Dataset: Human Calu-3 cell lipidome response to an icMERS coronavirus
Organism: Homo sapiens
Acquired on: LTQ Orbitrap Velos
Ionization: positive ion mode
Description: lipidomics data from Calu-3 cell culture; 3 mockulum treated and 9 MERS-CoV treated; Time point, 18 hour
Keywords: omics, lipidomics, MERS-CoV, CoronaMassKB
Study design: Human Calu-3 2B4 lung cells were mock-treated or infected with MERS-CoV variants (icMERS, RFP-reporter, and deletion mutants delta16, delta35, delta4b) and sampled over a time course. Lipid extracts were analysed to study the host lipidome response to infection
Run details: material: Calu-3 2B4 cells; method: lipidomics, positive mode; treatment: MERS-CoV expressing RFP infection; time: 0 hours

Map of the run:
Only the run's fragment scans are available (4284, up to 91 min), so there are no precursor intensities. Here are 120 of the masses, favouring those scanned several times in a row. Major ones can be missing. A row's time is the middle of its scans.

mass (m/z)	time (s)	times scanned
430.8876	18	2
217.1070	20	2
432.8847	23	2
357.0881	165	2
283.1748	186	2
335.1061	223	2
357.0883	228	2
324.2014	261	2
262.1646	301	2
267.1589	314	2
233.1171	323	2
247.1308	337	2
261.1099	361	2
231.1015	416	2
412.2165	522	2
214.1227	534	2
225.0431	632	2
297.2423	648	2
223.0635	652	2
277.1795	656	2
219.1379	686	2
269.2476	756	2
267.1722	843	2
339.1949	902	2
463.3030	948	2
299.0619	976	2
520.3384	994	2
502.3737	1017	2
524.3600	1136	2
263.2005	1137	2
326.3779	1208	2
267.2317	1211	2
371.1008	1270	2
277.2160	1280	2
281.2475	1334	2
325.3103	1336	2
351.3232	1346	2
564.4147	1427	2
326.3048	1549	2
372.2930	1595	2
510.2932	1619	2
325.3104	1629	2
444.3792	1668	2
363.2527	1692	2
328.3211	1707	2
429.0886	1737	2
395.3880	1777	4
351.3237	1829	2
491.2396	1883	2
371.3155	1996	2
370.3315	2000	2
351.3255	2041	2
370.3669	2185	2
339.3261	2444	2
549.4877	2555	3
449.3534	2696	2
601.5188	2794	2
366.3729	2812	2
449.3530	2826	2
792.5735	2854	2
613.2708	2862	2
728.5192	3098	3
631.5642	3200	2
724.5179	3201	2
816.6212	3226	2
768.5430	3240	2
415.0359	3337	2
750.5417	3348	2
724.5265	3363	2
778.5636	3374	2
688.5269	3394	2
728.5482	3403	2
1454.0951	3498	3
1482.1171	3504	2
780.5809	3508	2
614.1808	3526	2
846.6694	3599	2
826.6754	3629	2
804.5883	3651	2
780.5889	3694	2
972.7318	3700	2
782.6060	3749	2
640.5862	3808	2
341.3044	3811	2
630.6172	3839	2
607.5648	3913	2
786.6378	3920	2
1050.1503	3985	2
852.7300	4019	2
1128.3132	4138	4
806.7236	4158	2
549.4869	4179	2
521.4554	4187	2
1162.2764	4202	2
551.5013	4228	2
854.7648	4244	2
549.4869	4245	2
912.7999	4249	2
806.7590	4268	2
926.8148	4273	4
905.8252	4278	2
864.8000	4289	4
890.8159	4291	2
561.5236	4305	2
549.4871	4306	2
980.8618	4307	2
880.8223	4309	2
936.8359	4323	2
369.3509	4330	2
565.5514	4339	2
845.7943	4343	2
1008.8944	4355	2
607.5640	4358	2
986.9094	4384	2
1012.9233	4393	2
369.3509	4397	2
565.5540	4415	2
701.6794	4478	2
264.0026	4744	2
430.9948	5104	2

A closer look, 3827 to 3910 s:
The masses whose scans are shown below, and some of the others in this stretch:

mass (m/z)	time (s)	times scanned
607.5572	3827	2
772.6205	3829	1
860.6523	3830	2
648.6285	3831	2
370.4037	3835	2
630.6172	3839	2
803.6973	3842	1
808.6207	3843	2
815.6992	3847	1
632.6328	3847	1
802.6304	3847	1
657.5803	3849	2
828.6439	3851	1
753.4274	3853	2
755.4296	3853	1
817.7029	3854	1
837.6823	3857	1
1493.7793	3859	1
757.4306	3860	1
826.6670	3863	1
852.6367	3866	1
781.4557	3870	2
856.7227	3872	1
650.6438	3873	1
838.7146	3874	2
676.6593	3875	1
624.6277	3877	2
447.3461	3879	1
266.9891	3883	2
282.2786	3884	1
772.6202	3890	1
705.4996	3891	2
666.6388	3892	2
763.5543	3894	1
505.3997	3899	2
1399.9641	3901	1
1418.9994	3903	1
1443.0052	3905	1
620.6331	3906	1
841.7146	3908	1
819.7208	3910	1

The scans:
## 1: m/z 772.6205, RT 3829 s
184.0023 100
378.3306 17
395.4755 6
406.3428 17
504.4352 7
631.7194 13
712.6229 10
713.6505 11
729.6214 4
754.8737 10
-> Tentative composition C44H87NO7P+.

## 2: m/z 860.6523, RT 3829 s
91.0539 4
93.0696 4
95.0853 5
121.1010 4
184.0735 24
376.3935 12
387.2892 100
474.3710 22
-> Ion formula C51H91NO7P+; adduct and structure open.
Assigned peaks: 91.0539 = C7H7+; 93.0696 = C7H9+; 95.0853 = C7H11+; 121.1010 = C9H13+; 184.0735 = C5H15NO4P+; 376.3935 = C26H50N+; 387.2892 = C25H39O3+; 474.3710 = C26H53NO4P+

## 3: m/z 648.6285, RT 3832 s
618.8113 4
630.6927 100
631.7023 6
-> Ion formula C42H82NO3+; adduct and structure open. A better scan would help confirm this. Much of the strong signal is not assigned to this ion.

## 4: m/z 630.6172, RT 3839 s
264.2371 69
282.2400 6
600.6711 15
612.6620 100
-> Ion formula C42H80NO2+; adduct and structure open. A better scan would help confirm this. Much of the strong signal is not assigned to this ion.

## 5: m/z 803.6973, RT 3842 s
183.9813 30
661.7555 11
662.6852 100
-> Probably PE-Cer 44:0;O2, C46H95N2O6P, as [M+H]+.

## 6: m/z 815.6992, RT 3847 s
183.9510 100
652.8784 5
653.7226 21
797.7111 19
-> Tentative composition C47H96N2O6P+. A better scan would help confirm this. Much of the strong signal is not assigned to this ion.

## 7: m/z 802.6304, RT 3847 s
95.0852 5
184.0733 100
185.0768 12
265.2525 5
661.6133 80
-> Ion formula C45H89NO8P+; adduct and structure open.
Assigned peaks: 95.0852 = C7H11+; 184.0733 = C5H15NO4P+; 265.2525 = C18H33O+; 661.6133 = C43H81O4+

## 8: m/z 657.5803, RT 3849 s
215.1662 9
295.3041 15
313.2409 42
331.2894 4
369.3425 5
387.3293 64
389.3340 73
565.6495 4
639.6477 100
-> Ion formula C43H77O4+; adduct and structure open. A better scan would help confirm this. Much of the strong signal is not assigned to this ion.

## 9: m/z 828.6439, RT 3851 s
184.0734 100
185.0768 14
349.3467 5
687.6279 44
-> Ion formula C47H91NO8P+; adduct and structure open. Likely class: Glycerophospholipids.
Assigned peaks: 184.0734 = C5H15NO4P+; 349.3467 = C24H45O+; 687.6279 = C45H83O4+

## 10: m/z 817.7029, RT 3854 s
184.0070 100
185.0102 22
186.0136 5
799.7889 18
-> Tentative composition C47H96N2O6P+. What was isolated is the M+2 isotope of that ion.

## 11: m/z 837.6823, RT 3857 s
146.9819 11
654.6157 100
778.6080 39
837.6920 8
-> Probably SM 42:1;O2, C47H95N2O6P, as [M+Na]+.
Assigned peaks: 146.9819 = C2H5NaO4P+; 778.6080 = C44H86NNaO6P+

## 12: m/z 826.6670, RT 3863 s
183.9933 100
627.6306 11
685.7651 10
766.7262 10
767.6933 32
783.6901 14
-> Tentative composition C48H93NO7P+. This ion alone may not settle the call.

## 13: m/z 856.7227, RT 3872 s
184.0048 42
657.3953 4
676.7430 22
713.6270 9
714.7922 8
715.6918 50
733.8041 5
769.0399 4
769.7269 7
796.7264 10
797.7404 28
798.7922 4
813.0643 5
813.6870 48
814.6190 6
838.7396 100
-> Tentative composition C50H98NO9+. A better scan would help confirm this.

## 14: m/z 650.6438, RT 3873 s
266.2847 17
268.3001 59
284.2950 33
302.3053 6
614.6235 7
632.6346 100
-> A weak lead: Cer 42:1;O2, C42H83NO3, [M+H]+.
Assigned peaks: 266.2847 = C18H36N+; 268.3001 = C18H38N+; 284.2950 = C18H38NO+; 302.3053 = C18H40NO2+; 614.6235 = C42H80NO+; 632.6346 = C42H82NO2+

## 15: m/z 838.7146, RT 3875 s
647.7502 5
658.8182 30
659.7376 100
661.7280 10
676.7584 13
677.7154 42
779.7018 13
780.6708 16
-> Ion formula C50H96NO8+; adduct and structure open. A better scan would help confirm this.

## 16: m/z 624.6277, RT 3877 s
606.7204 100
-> Ion formula C40H82NO3+; adduct and structure open. A better scan would help confirm this. Much of the strong signal is not assigned to this ion.

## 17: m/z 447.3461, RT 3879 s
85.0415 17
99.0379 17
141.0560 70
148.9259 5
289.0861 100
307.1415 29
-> Tentative composition C28H47O4+. A better scan would help confirm this. Much of the strong signal is not assigned to this ion.

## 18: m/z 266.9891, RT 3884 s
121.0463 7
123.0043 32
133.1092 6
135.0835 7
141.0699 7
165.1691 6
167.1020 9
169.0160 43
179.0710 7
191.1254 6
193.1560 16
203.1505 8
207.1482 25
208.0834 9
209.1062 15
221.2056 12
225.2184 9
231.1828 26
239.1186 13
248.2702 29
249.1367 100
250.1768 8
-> Likely inorganic or metal-containing ion. A better scan would help confirm this.

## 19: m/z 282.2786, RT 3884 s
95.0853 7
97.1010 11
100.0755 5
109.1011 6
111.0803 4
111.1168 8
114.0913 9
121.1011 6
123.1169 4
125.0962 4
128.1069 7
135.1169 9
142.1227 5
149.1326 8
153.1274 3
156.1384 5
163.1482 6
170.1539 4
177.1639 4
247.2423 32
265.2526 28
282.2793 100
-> A weak lead: FA 18:1 amide, C18H35NO, [M+H]+.
Assigned peaks: 95.0853 = C7H11+; 97.1010 = C7H13+; 100.0755 = C5H10NO+; 109.1011 = C8H13+; 111.0803 = C7H11O+; 111.1168 = C8H15+; 114.0913 = C6H12NO+; 121.1011 = C9H13+; 123.1169 = C9H15+; 125.0962 = C8H13O+; 128.1069 = C7H14NO+; 135.1169 = C10H15+; 142.1227 = C8H16NO+; 149.1326 = C11H17+; 153.1274 = C10H17O+; 156.1384 = C9H18NO+; 170.1539 = C10H20NO+; 247.2423 = C18H31+; 265.2526 = C18H33O+; 282.2793 = C18H36NO+ precursor

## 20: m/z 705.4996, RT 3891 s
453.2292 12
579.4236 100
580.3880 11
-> Tentative composition C45H70O4P+. A better scan would help confirm this. Much of the strong signal is not assigned to this ion.

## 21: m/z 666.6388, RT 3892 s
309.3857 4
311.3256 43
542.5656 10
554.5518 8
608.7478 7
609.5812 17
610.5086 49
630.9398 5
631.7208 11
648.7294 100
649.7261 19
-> Tentative composition C42H84NO4+. Much of the strong signal is not assigned to this ion.

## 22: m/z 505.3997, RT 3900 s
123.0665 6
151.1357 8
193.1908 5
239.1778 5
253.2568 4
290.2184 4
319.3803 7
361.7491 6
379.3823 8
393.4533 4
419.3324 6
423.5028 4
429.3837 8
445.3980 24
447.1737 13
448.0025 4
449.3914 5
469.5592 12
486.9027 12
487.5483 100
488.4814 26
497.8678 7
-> Tentative composition C30H53N2O4+. A better scan would help confirm this.

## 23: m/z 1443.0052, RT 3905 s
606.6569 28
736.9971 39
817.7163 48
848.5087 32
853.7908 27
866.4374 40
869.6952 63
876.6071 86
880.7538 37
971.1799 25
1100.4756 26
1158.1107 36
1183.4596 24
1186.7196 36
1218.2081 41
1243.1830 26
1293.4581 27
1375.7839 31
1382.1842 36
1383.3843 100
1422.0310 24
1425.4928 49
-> Tentative composition C79H146NO17P2+. A better scan would help confirm this. Much of the strong signal is not assigned to this ion.

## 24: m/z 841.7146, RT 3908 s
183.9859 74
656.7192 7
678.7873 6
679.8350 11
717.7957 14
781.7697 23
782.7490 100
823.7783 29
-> Tentative composition C49H98N2O6P+. A better scan would help confirm this.

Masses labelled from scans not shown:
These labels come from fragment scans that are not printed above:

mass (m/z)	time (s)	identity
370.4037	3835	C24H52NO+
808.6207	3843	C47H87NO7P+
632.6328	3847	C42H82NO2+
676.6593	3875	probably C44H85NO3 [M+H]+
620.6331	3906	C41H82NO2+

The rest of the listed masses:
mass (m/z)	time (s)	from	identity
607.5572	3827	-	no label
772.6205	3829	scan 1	tentatively C44H87NO7P+
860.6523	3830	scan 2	C51H91NO7P+
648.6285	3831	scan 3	probably C42H82NO3+ (the spectrum may be mixed)
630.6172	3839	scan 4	probably C42H80NO2+ (the spectrum may be mixed)
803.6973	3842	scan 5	likely PE-Cer 44:0;O2, C46H95N2O6P [M+H]+
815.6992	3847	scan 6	tentatively C47H96N2O6P+ (the spectrum may be mixed)
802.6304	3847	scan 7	C45H89NO8P+
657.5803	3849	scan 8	probably C43H77O4+ (the spectrum may be mixed)
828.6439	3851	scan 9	C47H91NO8P+
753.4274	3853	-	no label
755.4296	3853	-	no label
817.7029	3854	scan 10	perhaps an isotope peak of C47H96N2O6P+
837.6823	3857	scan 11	likely SM 42:1;O2, C47H95N2O6P [M+Na]+
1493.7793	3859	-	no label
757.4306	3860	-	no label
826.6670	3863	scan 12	tentatively C48H93NO7P+
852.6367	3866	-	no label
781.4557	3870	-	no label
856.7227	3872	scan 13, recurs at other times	tentatively C50H98NO9+ (perhaps background, or a peak's tail)
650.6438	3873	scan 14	tentatively Cer 42:1;O2, C42H83NO3 [M+H]+
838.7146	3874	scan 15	probably C50H96NO8+
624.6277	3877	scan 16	probably C40H82NO3+ (the spectrum may be mixed)
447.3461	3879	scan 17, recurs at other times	tentatively C28H47O4+ (the spectrum may be mixed) (perhaps background, or a peak's tail)
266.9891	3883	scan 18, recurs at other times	probably an inorganic or metal-containing ion (perhaps background, or a peak's tail)
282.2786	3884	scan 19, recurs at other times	tentatively FA 18:1 amide, C18H35NO [M+H]+, usually a lab contaminant (perhaps background, or a peak's tail)
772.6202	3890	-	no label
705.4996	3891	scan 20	tentatively C45H70O4P+ (the spectrum may be mixed)
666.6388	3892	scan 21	tentatively C42H84NO4+ (the spectrum may be mixed)
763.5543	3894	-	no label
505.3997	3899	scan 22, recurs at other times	tentatively C30H53N2O4+ (perhaps background, or a peak's tail)
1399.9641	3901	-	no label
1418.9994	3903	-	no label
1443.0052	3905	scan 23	tentatively C79H146NO17P2+ (the spectrum may be mixed)
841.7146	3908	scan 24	tentatively C49H98N2O6P+
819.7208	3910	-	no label